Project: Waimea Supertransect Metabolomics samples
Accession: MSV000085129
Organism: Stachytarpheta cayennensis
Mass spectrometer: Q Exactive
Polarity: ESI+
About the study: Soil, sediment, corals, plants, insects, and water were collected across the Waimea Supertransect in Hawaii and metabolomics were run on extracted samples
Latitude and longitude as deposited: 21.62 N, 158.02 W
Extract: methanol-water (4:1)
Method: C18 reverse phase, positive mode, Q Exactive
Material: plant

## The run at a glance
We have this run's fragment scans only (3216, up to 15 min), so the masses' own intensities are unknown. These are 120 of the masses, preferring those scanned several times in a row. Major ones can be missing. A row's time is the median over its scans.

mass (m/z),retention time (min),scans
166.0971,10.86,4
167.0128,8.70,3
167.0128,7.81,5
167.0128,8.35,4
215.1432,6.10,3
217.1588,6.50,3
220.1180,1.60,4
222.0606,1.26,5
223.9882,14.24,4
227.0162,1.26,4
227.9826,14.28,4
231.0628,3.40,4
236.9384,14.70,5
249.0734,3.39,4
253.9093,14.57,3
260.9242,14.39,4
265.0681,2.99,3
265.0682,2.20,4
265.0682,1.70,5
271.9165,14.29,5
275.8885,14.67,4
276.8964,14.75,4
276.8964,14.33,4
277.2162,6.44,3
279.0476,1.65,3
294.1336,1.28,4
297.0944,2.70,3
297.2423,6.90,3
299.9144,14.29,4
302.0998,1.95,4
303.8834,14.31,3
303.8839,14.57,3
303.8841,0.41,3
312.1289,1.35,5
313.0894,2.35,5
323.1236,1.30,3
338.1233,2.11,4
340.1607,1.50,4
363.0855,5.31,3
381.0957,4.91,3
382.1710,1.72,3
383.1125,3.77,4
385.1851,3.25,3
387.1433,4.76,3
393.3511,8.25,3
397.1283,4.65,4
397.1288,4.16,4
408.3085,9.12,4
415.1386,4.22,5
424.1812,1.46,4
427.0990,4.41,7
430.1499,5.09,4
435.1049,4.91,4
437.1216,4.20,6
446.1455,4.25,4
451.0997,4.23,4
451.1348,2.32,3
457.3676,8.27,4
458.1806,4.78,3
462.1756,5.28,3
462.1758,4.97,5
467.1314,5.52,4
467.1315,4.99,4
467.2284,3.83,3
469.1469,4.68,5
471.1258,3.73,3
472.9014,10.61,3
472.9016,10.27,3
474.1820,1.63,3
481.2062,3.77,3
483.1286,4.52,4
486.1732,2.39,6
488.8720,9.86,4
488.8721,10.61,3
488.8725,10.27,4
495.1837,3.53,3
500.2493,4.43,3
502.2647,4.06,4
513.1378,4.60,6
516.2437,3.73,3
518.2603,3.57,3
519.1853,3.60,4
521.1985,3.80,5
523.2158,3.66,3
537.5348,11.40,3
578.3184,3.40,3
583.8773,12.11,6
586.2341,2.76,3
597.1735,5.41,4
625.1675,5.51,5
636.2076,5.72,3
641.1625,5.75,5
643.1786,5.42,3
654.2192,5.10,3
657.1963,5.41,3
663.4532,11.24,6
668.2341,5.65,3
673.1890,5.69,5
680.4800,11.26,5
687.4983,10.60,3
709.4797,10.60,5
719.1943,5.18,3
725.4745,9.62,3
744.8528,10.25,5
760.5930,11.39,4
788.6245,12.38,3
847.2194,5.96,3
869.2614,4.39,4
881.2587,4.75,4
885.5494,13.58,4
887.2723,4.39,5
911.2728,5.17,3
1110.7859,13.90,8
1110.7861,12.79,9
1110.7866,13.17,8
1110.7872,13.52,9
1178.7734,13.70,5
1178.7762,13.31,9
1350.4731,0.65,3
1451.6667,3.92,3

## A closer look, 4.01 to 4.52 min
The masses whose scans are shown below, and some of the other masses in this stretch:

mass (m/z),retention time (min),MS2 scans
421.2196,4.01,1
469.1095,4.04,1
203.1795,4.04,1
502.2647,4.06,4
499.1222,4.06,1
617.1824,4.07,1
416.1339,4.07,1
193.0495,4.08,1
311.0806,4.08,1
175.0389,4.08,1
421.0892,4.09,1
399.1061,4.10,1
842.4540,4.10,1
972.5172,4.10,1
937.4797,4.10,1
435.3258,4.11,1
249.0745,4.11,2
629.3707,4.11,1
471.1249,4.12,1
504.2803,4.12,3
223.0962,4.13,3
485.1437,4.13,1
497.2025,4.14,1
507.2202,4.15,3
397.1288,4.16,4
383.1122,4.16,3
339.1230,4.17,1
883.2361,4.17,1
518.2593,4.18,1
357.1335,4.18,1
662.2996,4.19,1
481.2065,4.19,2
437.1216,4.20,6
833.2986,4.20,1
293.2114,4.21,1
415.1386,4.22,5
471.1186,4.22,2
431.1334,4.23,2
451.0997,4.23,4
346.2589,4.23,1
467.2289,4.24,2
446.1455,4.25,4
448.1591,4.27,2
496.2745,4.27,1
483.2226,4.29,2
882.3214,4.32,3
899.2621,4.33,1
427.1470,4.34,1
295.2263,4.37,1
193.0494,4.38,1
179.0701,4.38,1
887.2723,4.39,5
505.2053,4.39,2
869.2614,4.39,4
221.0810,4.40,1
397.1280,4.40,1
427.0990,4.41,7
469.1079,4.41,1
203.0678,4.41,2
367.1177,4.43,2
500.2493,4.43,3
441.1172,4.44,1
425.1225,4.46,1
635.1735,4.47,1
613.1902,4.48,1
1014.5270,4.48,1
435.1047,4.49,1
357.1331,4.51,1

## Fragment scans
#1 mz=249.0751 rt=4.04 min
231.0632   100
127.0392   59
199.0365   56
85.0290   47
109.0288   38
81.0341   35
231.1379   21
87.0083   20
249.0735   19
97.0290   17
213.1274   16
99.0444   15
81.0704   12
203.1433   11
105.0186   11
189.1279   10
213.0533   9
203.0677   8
Ion C11H14NaO5+, likely [M+Na]+ of C11H14O5; structure open. (p = 0.73).
Assigned peaks: 81.0341 = C5H5O+ (loss of C6H9NaO4); 81.0704 = C6H9+ (loss of C5H5NaO5); 85.0290 = C4H5O2+ (loss of C7H9NaO3); 87.0083 = C3H3O3+ (loss of C8H11NaO2); 97.0290 = C5H5O2+ (loss of C6H9NaO3); 99.0444 = C5H7O2+ (loss of C6H7NaO3); 105.0186 = C3H5O4+ (loss of C8H9NaO); 109.0288 = C6H5O2+ (loss of C5H9NaO3); 127.0392 = C6H7O3+ (loss of C5H7NaO2); 203.0677 = C10H12NaO3+ (loss of CH2O2); 231.0632 = C11H12NaO4+ (loss of H2O); 249.0735 = C11H14NaO5+ (precursor)

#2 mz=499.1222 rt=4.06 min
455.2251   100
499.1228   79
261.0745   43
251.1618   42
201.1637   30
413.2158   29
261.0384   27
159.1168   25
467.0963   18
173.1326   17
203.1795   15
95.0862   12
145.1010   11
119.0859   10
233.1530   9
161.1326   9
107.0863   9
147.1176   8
Ion formula probably C23H24NaO11+. A better scan would help confirm this. (p = 0.67).
Assigned peaks: 95.0862 = C7H11+; 107.0863 = C8H11+; 119.0859 = C9H11+; 145.1010 = C11H13+; 147.1176 = C11H15+; 159.1168 = C12H15+; 161.1326 = C12H17+; 173.1326 = C13H17+; 201.1637 = C15H21+; 261.0384 = C11H10NaO6+; 261.0745 = C12H14NaO5+; 467.0963 = C22H20NaO10+ (loss of CH4O); 499.1228 = C23H24NaO11+ (precursor)

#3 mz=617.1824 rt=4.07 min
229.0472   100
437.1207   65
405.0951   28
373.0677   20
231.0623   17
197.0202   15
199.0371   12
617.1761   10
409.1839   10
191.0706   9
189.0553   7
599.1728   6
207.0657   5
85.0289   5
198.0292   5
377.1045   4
Ion C28H34NaO14+, likely [M+Na]+ of C28H34O14; structure open. (p = 0.81).
Assigned peaks: 85.0289 = C4H5O2+; 189.0553 = C11H9O3+; 191.0706 = C11H11O3+; 199.0371 = C10H8NaO3+; 207.0657 = C11H11O4+; 229.0472 = C11H10NaO4+; 405.0951 = C21H18NaO7+; 437.1207 = C22H22NaO8+ (loss of C6H12O6); 599.1728 = C28H32NaO13+ (loss of H2O)

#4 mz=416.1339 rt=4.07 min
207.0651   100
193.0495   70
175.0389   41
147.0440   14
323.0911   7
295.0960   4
The ion is C21H22NO8+. (p = 0.94).
Assigned peaks: 147.0440 = C9H7O2+; 175.0389 = C10H7O3+; 193.0495 = C10H9O4+; 207.0651 = C11H11O4+; 323.0911 = C19H15O5+ (loss of C2H7NO3)

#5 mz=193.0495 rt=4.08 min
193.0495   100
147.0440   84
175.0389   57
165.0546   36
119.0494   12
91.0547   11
The ion is C10H9O4+. (p = 1.00).
Assigned peaks: 91.0547 = C7H7+ (loss of C3H2O4); 119.0494 = C8H7O+ (loss of C2H2O3); 147.0440 = C9H7O2+ (loss of CH2O2); 165.0546 = C9H9O3+ (loss of CO); 175.0389 = C10H7O3+ (loss of H2O); 193.0495 = C10H9O4+ (precursor)

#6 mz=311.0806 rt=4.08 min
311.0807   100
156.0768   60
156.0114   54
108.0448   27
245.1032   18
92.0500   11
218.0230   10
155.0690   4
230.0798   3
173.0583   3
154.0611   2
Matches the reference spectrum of Sulfadimethoxine. Formula C12H14N4O4S, ion [M+H]+, structure COc1cc(NS(=O)(=O)c2ccc(N)cc2)nc(OC)n1. Compound class: Benzenoids > Benzene and substituted derivatives.
Assigned peaks: 92.0500 = C6H6N+ from *c1ccc(N)cc1; 108.0448 = C6H6NO+; 154.0611 = C6H8N3O2+ from *Nc1cc(OC)nc(OC)n1; 156.0114 = C6H6NO2S+ from *S(=O)(=O)c1ccc(N)cc1; 156.0768 = C6H10N3O2+ from *Nc1cc(OC)nc(OC)n1; 218.0230 = C6H8N3O4S+ from *S(=O)(=O)Nc1cc(OC)nc(OC)n1; 245.1032 = C12H13N4O2+ (loss of H2O2S); 311.0807 = C12H15N4O4S+ (precursor)

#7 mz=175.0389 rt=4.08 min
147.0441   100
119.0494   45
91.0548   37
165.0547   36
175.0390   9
The ion is C10H7O3+. (p = 1.00).
Assigned peaks: 91.0548 = C7H7+ (loss of C3O3); 119.0494 = C8H7O+ (loss of C2O2); 147.0441 = C9H7O2+ (loss of CO); 175.0390 = C10H7O3+ (precursor)

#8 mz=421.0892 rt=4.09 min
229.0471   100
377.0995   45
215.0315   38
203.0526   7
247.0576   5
Ion formula probably C21H18NaO8+. This ion alone may not settle the call. (p = 0.59).
Assigned peaks: 215.0315 = C10H8NaO4+; 229.0471 = C11H10NaO4+ (loss of C10H8O4); 247.0576 = C11H12NaO5+ (loss of C10H6O3); 377.0995 = C20H18NaO6+ (loss of CO2)

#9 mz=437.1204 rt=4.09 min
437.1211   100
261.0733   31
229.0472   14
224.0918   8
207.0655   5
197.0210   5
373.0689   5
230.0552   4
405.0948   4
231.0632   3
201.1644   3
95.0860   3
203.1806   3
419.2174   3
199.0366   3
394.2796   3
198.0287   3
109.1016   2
Ion C22H22NaO8+, likely [M+Na]+ of C22H22O8; structure open. (p = 0.97).
Assigned peaks: 95.0860 = C7H11+; 109.1016 = C8H13+; 197.0210 = C10H6NaO3+; 199.0366 = C10H8NaO3+; 207.0655 = C11H11O4+; 229.0472 = C11H10NaO4+; 230.0552 = C11H11NaO4+•; 231.0632 = C11H12NaO4+; 261.0733 = C12H14NaO5+ (loss of C10H8O3); 405.0948 = C21H18NaO7+ (loss of CH4O); 437.1211 = C22H22NaO8+ (precursor)

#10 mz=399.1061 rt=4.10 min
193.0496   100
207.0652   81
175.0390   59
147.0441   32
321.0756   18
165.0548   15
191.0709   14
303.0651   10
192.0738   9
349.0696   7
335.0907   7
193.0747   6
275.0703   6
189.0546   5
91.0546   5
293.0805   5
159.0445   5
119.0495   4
Ion formula probably C21H19O8+. (p = 0.54).
Assigned peaks: 91.0546 = C7H7+; 119.0495 = C8H7O+; 147.0441 = C9H7O2+; 159.0445 = C10H7O2+; 165.0548 = C9H9O3+; 175.0390 = C10H7O3+; 189.0546 = C11H9O3+; 191.0709 = C11H11O3+; 193.0496 = C10H9O4+; 207.0652 = C11H11O4+ (loss of C10H8O4); 275.0703 = C18H11O3+ (loss of C3H8O5); 293.0805 = C18H13O4+ (loss of C3H6O4); 303.0651 = C19H11O4+; 321.0756 = C19H13O5+ (loss of C2H6O3)

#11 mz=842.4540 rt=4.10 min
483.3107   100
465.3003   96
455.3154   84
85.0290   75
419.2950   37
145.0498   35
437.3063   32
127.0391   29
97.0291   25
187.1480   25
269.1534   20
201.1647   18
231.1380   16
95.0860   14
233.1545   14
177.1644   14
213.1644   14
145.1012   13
Ion C42H68NO16+, likely [M+NH4]+ of C42H64O16; structure open. (p = 0.99).
Assigned peaks: 85.0290 = C4H5O2+; 95.0860 = C7H11+; 97.0291 = C5H5O2+; 127.0391 = C6H7O3+; 145.0498 = C6H9O4+; 145.1012 = C11H13+; 177.1644 = C13H21+; 187.1480 = C14H19+; 201.1647 = C15H21+; 213.1644 = C16H21+; 231.1380 = C15H19O2+; 233.1545 = C15H21O2+; 269.1534 = C18H21O2+; 419.2950 = C29H39O2+; 437.3063 = C29H41O3+; 455.3154 = C29H43O4+; 465.3003 = C30H41O4+; 483.3107 = C30H43O5+

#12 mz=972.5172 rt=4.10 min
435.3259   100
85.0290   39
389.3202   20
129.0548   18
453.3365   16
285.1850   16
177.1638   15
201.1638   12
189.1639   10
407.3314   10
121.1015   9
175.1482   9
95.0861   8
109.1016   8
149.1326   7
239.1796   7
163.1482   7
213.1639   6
Ion C48H78NO19+, likely [M+NH4]+ of C48H74O19; structure open. (p = 0.98).
Possible structures for C48H74O19 [M+NH4]+ (probability): CC1OC(OC2C(OC3C(OC4CCC5(C)C(CCC6(C)C5CC=C5C7CC8(C)CC(OC8=O)C7(C)CCC56C)C4(C)CO)OC(C(=O)O)C(O)C3O)OC(CO)C(O)C2O)C(O)C(O)C1O, p=0.32; Dumortierinoside A, CC1OC(OC2C(OC3C(OC4CCC5(C)C(CCC6(C)C5CC=C5C7CC(C)(C)CC(O)C78CC(OC8=O)C56C)C4(C)C)OC(C(=O)O)C(O)C3O)OC(CO)C(O)C2O)C(O)C(O)C1O, p=0.06; CC1OC(OC2C(OC3C(OC4CCC5(C)C(CCC6(C)C5CC=C5C7CC(C)(C(=O)O)CC(=O)C7(C)CCC56C)C4(C)C)OC(C(=O)O)C(O)C3O)OC(CO)C(O)C2O)C(O)C(O)C1O, p=0.06; other, p=0.56
Assigned peaks: 85.0290 = C4H5O2+; 95.0861 = C7H11+; 109.1016 = C8H13+; 121.1015 = C9H13+; 129.0548 = C6H9O3+; 149.1326 = C11H17+; 163.1482 = C12H19+; 175.1482 = C13H19+; 177.1638 = C13H21+; 189.1639 = C14H21+; 201.1638 = C15H21+; 213.1639 = C16H21+; 239.1796 = C18H23+; 285.1850 = C19H25O2+; 389.3202 = C29H41+; 407.3314 = C29H43O+; 435.3259 = C30H43O2+; 453.3365 = C30H45O3+

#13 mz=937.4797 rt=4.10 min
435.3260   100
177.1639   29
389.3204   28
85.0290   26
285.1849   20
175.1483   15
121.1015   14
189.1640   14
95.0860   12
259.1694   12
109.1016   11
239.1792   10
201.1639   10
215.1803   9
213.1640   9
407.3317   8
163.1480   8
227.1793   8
Comes out with scan 12, and together they fit one molecule, C48H74O19, as [M+NH4]+ there and [M+H-H2O]+ here. From this scan alone: Fragments with one fitting formula: 163.1480 C12H19+, 121.1015 C9H13+, 109.1016 C8H13+, 95.0860 C7H11+, 85.0290 C4H5O2+.

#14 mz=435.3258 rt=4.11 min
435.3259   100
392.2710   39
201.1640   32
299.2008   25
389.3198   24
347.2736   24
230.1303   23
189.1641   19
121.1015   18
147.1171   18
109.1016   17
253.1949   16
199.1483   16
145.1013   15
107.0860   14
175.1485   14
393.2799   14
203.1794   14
The ion is C30H43O2+. (p = 1.00). Class: Prenol lipids.
Assigned peaks: 107.0860 = C8H11+; 109.1016 = C8H13+; 121.1015 = C9H13+; 145.1013 = C11H13+; 147.1171 = C11H15+; 175.1485 = C13H19+; 189.1641 = C14H21+; 199.1483 = C15H19+; 201.1640 = C15H21+; 203.1794 = C15H23+; 230.1303 = C15H18O2+•; 253.1949 = C19H25+ (loss of C11H18O2); 299.2008 = C20H27O2+ (loss of C10H16); 347.2736 = C26H35+ (loss of C4H8O2); 389.3198 = C29H41+ (loss of CH2O2); 392.2710 = C27H36O2+•; 393.2799 = C27H37O2+ (loss of C3H6); 435.3259 = C30H43O2+ (precursor)

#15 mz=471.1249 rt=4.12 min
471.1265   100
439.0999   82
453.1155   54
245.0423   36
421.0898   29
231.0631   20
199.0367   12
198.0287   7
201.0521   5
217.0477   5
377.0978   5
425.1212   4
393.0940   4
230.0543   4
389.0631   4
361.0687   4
Ion formula probably C22H24NaO10+. (p = 0.50).
Assigned peaks: 199.0367 = C10H8NaO3+; 201.0521 = C10H10NaO3+; 217.0477 = C10H10NaO4+; 231.0631 = C11H12NaO4+; 245.0423 = C11H10NaO5+; 393.0940 = C20H18NaO7+ (loss of C2H6O3); 425.1212 = C21H22NaO8+ (loss of CH2O2); 439.0999 = C21H20NaO9+ (loss of CH4O); 453.1155 = C22H22NaO9+ (loss of H2O); 471.1265 = C22H24NaO10+ (precursor)

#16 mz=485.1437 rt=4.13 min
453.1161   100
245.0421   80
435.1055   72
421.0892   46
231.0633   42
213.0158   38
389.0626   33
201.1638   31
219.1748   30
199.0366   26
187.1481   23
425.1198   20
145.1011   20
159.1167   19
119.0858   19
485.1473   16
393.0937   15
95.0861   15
Ion C23H26NaO10+, likely [M+Na]+ of C23H26O10; structure open. A better scan would help confirm this. (p = 0.83).
Assigned peaks: 95.0861 = C7H11+; 119.0858 = C9H11+; 145.1011 = C11H13+; 159.1167 = C12H15+; 187.1481 = C14H19+; 199.0366 = C10H8NaO3+; 201.1638 = C15H21+; 213.0158 = C10H6NaO4+; 219.1748 = C15H23O+; 231.0633 = C11H12NaO4+; 245.0421 = C11H10NaO5+; 453.1161 = C22H22NaO9+ (loss of CH4O); 485.1473 = C23H26NaO10+ (precursor)

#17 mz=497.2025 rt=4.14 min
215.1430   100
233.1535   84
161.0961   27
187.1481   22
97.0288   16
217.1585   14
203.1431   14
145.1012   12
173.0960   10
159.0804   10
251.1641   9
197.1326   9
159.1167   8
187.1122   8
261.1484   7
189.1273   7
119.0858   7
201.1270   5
The ion is C24H33O11+. (p = 0.92).
Assigned peaks: 97.0288 = C5H5O2+; 119.0858 = C9H11+; 145.1012 = C11H13+; 159.0804 = C11H11O+; 159.1167 = C12H15+; 161.0961 = C11H13O+; 173.0960 = C12H13O+; 187.1122 = C13H15O+; 187.1481 = C14H19+; 189.1273 = C13H17O+; 197.1326 = C15H17+; 201.1270 = C14H17O+; 203.1431 = C14H19O+; 215.1430 = C15H19O+; 217.1585 = C15H21O+; 233.1535 = C15H21O2+; 251.1641 = C15H23O3+; 261.1484 = C16H21O3+

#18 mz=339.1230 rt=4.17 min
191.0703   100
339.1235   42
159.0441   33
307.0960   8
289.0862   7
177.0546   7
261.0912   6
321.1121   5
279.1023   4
The ion is C20H19O5+. (p = 0.99).
Assigned peaks: 159.0441 = C10H7O2+ (loss of C10H12O3); 177.0546 = C10H9O3+ (loss of C10H10O2); 191.0703 = C11H11O3+ (loss of C9H8O2); 261.0912 = C18H13O2+ (loss of C2H6O3); 279.1023 = C18H15O3+ (loss of C2H4O2); 289.0862 = C19H13O3+; 321.1121 = C20H17O4+ (loss of H2O); 339.1235 = C20H19O5+ (precursor)

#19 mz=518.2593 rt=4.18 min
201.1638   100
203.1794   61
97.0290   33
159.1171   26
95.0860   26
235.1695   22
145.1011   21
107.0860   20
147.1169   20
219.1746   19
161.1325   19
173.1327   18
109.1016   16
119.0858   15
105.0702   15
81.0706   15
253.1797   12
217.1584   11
Ion C24H40NO11+, likely [M+NH4]+ of C24H36O11; structure open. (p = 0.98).
Assigned peaks: 81.0706 = C6H9+; 95.0860 = C7H11+; 97.0290 = C5H5O2+; 105.0702 = C8H9+; 107.0860 = C8H11+; 109.1016 = C8H13+; 119.0858 = C9H11+; 145.1011 = C11H13+; 147.1169 = C11H15+; 159.1171 = C12H15+; 161.1325 = C12H17+; 173.1327 = C13H17+; 201.1638 = C15H21+; 203.1794 = C15H23+; 217.1584 = C15H21O+; 219.1746 = C15H23O+; 235.1695 = C15H23O2+; 253.1797 = C15H25O3+

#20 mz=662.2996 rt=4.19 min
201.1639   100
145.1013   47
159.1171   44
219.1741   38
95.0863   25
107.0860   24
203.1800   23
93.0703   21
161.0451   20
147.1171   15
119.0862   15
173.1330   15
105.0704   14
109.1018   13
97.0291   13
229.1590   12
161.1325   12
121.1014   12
Fragments with one fitting formula: 173.1330 C13H17+, 161.1325 C12H17+, 161.0451 C6H9O5+, 159.1171 C12H15+, 147.1171 C11H15+, 145.1013 C11H13+, 121.1014 C9H13+, 119.0862 C9H11+, 109.1018 C8H13+, 107.0860 C8H11+, 105.0704 C8H9+, 97.0291 C5H5O2+, 95.0863 C7H11+, 93.0703 C7H9+. Ranked ion formulas (unconfirmed): C28H49NNaO15+, score 0.14; C30H48NO15+, score 0.13.

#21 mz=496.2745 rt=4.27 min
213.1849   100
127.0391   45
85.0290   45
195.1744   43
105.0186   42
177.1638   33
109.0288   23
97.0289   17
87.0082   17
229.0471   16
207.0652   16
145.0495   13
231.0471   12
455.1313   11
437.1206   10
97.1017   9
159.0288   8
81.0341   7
Ion C22H42NO11+, likely [M+NH4]+ of C22H38O11; structure open. (p = 0.98).
Assigned peaks: 81.0341 = C5H5O+; 85.0290 = C4H5O2+; 87.0082 = C3H3O3+; 97.0289 = C5H5O2+; 97.1017 = C7H13+; 105.0186 = C3H5O4+; 109.0288 = C6H5O2+; 127.0391 = C6H7O3+; 145.0495 = C6H9O4+; 159.0288 = C6H7O5+; 177.1638 = C13H21+; 195.1744 = C13H23O+; 207.0652 = C11H11O4+; 213.1849 = C13H25O2+

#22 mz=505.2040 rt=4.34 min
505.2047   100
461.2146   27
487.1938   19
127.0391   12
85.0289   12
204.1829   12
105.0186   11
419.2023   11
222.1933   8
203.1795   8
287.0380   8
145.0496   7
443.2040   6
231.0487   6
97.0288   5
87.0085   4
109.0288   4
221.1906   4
Ion C24H34NaO10+, likely [M+Na]+ of C24H34O10; structure open. (p = 0.97).
Assigned peaks: 85.0289 = C4H5O2+; 87.0085 = C3H3O3+; 97.0288 = C5H5O2+; 105.0186 = C3H5O4+; 109.0288 = C6H5O2+; 127.0391 = C6H7O3+; 145.0496 = C6H9O4+; 203.1795 = C15H23+; 221.1906 = C15H25O+; 231.0487 = C7H12NaO7+; 287.0380 = C9H12NaO9+; 443.2040 = C23H32NaO7+ (loss of CH2O3); 461.2146 = C23H34NaO8+ (loss of CO2); 487.1938 = C24H32NaO9+ (loss of H2O); 505.2047 = C24H34NaO10+ (precursor)

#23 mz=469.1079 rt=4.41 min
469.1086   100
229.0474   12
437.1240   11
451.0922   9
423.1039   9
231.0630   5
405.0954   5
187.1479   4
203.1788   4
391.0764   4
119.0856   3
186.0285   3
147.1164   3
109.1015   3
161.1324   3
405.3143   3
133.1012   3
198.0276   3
Losses from the precursor: CH2O2 to 423.1039. Fragments with one fitting formula: 161.1324 C12H17+, 133.1012 C10H13+, 119.0856 C9H11+, 109.1015 C8H13+.

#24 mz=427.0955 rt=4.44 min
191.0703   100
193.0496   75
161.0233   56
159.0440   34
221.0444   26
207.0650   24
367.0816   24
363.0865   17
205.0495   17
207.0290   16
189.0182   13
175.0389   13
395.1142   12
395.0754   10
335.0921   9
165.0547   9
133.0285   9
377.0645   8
Likely calcium adduct ion: CaC14H27O10S+. (p = 0.67)

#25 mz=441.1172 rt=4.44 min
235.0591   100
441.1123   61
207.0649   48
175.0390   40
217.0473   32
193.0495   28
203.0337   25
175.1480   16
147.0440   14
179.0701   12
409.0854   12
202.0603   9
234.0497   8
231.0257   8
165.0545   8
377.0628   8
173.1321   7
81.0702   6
Fragments with one fitting formula: 81.0702 C6H9+. Ranked ion formulas (unconfirmed): C17H22N4O8P+, score 0.15.

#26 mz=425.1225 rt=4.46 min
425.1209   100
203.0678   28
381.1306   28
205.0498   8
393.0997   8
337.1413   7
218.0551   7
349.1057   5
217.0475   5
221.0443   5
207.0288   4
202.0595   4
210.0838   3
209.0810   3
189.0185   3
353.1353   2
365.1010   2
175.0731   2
Ion formula probably C21H22NaO8+. (p = 0.59).
Assigned peaks: 175.0731 = C9H12NaO2+; 203.0678 = C10H12NaO3+; 205.0498 = C11H9O4+; 207.0288 = C10H7O5+; 209.0810 = C11H13O4+; 217.0475 = C10H10NaO4+; 218.0551 = C10H11NaO4+•; 221.0443 = C11H9O5+; 337.1413 = C19H22NaO4+ (loss of C2O4); 349.1057 = C19H18NaO5+ (loss of C2H4O3); 365.1010 = C19H18NaO6+ (loss of C2H4O2); 381.1306 = C20H22NaO6+ (loss of CO2); 425.1209 = C21H22NaO8+ (precursor)

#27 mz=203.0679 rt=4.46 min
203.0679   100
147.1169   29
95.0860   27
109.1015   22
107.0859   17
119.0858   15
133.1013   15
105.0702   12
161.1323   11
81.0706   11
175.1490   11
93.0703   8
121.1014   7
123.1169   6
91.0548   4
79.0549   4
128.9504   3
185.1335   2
The ion is C10H12NaO3+.

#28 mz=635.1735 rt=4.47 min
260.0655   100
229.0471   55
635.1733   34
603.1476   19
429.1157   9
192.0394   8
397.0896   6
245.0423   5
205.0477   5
Ion formula probably C31H32NaO13+. (p = 0.66).
Assigned peaks: 205.0477 = C9H10NaO4+; 229.0471 = C11H10NaO4+; 245.0423 = C11H10NaO5+; 260.0655 = C12H13NaO5+•; 397.0896 = C19H18NaO8+; 429.1157 = C20H22NaO9+; 603.1476 = C30H28NaO12+ (loss of CH4O); 635.1733 = C31H32NaO13+ (precursor)

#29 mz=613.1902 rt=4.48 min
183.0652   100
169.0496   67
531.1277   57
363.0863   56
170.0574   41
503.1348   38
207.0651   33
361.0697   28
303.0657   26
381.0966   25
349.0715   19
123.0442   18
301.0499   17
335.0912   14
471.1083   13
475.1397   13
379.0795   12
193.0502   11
Ion C31H33O13+, likely [M+H]+ of C31H32O13; structure open. (p = 0.86).
Assigned peaks: 123.0442 = C7H7O2+; 169.0496 = C8H9O4+; 170.0574 = C8H10O4+•; 183.0652 = C9H11O4+; 193.0502 = C10H9O4+; 207.0651 = C11H11O4+; 303.0657 = C19H11O4+; 335.0912 = C20H15O5+; 349.0715 = C20H13O6+; 363.0863 = C21H15O6+; 381.0966 = C21H17O7+; 475.1397 = C27H23O8+ (loss of C4H10O5); 503.1348 = C28H23O9+

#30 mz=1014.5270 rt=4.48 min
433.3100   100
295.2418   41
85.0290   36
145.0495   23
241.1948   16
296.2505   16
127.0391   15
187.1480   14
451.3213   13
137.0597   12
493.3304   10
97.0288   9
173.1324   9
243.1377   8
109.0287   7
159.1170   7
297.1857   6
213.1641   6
Ion formula probably C50H80NO20+. (p = 0.81).
Assigned peaks: 85.0290 = C4H5O2+; 97.0288 = C5H5O2+; 109.0287 = C6H5O2+; 127.0391 = C6H7O3+; 137.0597 = C8H9O2+; 145.0495 = C6H9O4+; 159.1170 = C12H15+; 173.1324 = C13H17+; 187.1480 = C14H19+; 213.1641 = C16H21+; 241.1948 = C18H25+; 243.1377 = C16H19O2+; 295.2418 = C22H31+; 296.2505 = C22H32+•; 297.1857 = C20H25O2+; 433.3100 = C30H41O2+; 451.3213 = C30H43O3+

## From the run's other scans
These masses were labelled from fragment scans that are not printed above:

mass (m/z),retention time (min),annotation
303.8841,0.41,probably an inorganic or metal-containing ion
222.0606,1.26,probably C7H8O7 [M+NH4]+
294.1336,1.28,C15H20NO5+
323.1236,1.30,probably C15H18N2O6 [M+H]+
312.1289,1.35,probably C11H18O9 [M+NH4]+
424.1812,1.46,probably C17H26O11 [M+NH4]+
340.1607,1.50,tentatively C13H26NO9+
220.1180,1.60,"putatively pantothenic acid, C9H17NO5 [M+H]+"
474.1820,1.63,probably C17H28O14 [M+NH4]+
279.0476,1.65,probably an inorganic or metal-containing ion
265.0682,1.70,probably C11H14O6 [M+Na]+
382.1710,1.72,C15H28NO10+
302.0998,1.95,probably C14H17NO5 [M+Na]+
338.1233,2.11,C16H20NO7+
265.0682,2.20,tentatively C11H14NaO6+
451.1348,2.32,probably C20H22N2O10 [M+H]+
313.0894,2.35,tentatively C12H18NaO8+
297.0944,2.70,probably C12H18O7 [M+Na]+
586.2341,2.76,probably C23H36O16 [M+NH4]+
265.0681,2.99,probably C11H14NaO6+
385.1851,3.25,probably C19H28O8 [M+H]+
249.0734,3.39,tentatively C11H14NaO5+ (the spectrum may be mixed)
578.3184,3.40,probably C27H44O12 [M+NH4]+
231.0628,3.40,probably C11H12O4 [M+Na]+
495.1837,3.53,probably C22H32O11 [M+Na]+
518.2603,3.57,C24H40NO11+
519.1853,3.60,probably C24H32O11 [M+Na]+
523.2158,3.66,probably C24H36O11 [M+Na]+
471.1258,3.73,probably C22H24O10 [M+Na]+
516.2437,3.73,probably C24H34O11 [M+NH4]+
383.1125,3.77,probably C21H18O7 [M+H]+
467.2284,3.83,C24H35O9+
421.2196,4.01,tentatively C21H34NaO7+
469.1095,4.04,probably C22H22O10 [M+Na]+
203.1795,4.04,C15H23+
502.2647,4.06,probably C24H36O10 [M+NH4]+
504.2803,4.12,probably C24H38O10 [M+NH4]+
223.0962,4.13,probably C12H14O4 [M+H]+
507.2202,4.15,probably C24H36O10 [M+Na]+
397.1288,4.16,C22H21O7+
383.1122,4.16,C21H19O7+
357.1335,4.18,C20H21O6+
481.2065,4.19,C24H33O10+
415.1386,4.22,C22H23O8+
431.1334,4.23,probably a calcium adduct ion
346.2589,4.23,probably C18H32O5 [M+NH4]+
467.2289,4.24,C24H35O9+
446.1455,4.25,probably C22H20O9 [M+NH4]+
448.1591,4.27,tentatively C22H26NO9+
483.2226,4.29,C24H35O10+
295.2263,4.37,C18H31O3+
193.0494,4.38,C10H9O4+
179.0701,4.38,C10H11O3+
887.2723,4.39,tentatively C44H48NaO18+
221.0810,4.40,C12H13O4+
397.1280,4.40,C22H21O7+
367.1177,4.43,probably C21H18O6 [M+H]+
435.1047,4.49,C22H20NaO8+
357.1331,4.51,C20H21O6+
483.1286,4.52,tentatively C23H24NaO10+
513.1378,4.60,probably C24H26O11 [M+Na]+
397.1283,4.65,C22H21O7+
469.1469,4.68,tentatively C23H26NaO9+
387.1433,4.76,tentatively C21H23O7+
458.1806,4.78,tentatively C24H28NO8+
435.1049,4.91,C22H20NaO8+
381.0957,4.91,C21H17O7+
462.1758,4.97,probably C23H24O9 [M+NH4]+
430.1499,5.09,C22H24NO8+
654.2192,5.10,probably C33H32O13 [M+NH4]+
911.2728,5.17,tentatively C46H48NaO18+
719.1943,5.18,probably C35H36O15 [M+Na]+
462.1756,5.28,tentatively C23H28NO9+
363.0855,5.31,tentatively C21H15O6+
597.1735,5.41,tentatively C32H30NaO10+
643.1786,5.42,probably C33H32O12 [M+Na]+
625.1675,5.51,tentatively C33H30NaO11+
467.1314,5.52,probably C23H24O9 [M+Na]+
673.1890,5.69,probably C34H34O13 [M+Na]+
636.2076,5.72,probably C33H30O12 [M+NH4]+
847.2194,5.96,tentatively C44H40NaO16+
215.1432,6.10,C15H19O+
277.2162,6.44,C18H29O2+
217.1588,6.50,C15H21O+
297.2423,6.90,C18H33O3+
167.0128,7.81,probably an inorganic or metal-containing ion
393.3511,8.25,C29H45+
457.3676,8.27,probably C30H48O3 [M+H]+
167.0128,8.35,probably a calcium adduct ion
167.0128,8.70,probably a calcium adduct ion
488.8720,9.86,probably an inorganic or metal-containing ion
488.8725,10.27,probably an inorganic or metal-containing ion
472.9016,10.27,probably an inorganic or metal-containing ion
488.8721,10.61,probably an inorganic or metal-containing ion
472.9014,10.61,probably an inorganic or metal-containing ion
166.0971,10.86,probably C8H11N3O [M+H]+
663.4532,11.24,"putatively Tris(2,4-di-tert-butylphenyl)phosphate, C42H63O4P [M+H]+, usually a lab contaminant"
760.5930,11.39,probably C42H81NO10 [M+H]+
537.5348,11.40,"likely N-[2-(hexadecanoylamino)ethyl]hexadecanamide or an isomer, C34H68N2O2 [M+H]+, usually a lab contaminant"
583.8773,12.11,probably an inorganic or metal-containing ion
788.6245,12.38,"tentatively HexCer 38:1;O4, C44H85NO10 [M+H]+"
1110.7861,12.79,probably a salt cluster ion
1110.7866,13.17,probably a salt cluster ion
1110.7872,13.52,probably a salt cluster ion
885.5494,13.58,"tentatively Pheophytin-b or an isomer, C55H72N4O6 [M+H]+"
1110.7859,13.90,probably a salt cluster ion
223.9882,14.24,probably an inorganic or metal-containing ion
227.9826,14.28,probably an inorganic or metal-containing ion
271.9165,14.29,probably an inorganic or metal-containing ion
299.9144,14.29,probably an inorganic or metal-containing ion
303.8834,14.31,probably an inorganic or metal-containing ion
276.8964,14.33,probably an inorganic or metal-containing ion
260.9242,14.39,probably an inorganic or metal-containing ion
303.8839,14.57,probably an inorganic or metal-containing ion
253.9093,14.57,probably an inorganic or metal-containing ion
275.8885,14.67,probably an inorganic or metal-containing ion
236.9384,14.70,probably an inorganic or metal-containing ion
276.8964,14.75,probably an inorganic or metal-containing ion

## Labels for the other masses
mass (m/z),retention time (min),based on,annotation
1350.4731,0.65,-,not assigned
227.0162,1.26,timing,probably [M+Na]+ of the molecule that gives 222.0606 (C7H8O7)
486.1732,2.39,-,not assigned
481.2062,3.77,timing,probably [M+H-H2O]+ of the molecule that gives 516.2437 (C24H34O11)
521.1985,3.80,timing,probably [M+Na]+ of the molecule that gives 516.2437 (C24H34O11)
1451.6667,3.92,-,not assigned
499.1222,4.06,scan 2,tentatively C23H24NaO11+
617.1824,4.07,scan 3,probably C28H34O14 [M+Na]+
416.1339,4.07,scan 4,C21H22NO8+
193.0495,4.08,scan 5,C10H9O4+
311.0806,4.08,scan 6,"putatively Sulfadimethoxine, C12H14N4O4S [M+H]+, often an added standard"
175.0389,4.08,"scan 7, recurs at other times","C10H7O3+ (perhaps background, or a peak's tail)"
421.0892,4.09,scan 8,tentatively C21H18NaO8+
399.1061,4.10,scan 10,tentatively C21H19O8+
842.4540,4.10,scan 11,probably C42H64O16 [M+NH4]+
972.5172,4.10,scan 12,probably C48H74O19 [M+NH4]+
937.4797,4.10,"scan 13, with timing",probably [M+H-H2O]+ of the molecule that gives 972.5172 (C48H74O19)
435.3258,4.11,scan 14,C30H43O2+
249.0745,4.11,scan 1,probably C11H14O5 [M+Na]+
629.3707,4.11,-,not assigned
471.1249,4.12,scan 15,tentatively C22H24NaO10+
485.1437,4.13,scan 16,probably C23H26O10 [M+Na]+
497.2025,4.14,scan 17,C24H33O11+
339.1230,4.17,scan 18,C20H19O5+
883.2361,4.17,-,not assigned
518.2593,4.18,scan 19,probably C24H36O11 [M+NH4]+
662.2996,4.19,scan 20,not assigned
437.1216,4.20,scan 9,probably C22H22O8 [M+Na]+
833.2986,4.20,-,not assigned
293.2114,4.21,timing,probably [M+H-2H2O]+ of the molecule that gives 346.2589 (C18H32O5)
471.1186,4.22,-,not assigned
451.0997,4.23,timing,probably [M+Na]+ of the molecule that gives 446.1455 (C22H20O9)
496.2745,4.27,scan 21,probably C22H38O11 [M+NH4]+
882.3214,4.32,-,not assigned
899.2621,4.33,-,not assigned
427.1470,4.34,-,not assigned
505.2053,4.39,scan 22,probably C24H34O10 [M+Na]+
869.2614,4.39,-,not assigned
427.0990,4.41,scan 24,probably a calcium adduct ion
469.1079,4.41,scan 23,not assigned
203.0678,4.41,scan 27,probably C10H12NaO3+
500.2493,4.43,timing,probably [M+NH4]+ of the molecule that gives 505.2053 (C24H34O10)
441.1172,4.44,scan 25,not assigned
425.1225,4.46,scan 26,tentatively C21H22NaO8+
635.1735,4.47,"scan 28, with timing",probably [M+Na]+ of the molecule that gives 613.1902 (C31H32O13)
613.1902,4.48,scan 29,probably C31H32O13 [M+H]+
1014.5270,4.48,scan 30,tentatively C50H80NO20+
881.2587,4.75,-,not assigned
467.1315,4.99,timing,probably [M+Na]+ of the molecule that gives 462.1758 (C23H24O9)
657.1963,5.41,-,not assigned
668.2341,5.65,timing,probably [M+NH4]+ of the molecule that gives 673.1890 (C34H34O13)
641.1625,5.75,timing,probably [M+Na]+ of the molecule that gives 636.2076 (C33H30O12)
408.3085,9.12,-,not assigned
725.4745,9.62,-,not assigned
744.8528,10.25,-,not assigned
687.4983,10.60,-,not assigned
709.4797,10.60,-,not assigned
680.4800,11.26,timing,"probably [M+NH4]+ of the molecule that gives 663.4532 (putatively Tris(2,4-di-tert-butylphenyl)phosphate), usually a lab contaminant"
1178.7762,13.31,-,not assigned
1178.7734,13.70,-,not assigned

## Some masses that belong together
- At 1.26 min, 2 masses probably come from one molecule, C7H8O7: 222.0606 [M+NH4]+ and 227.0162 [M+Na]+.
- At 3.73 min, 3 masses probably come from one molecule, C24H34O11: 516.2437 [M+NH4]+, 521.1985 [M+Na]+ and 481.2062 [M+H-H2O]+.
- At 4.10 min, 2 masses probably come from one molecule, C48H74O19: 972.5172 [M+NH4]+ and 937.4797 [M+H-H2O]+.
- At 4.23 min, 2 masses probably come from one molecule, C18H32O5: 346.2589 [M+NH4]+ and 293.2114 [M+H-2H2O]+.
- At 4.25 min, 2 masses probably come from one molecule, C22H20O9: 446.1455 [M+NH4]+ and 451.0997 [M+Na]+.
- At 4.39 min, 2 masses probably come from one molecule, C24H34O10: 505.2053 [M+Na]+ and 500.2493 [M+NH4]+.
- At 4.48 min, 2 masses probably come from one molecule, C31H32O13: 613.1902 [M+H]+ and 635.1735 [M+Na]+.
- At 4.97 min, 2 masses probably come from one molecule, C23H24O9: 462.1758 [M+NH4]+ and 467.1315 [M+Na]+.
- At 5.69 min, 2 masses probably come from one molecule, C34H34O13: 673.1890 [M+Na]+ and 668.2341 [M+NH4]+.
- At 5.72 min, 2 masses probably come from one molecule, C33H30O12: 636.2076 [M+NH4]+ and 641.1625 [M+Na]+.
- At 11.24 min, 2 masses probably come from one molecule, putatively Tris(2,4-di-tert-butylphenyl)phosphate (C42H63O4P), usually a lab contaminant: 663.4532 [M+H]+ and 680.4800 [M+NH4]+.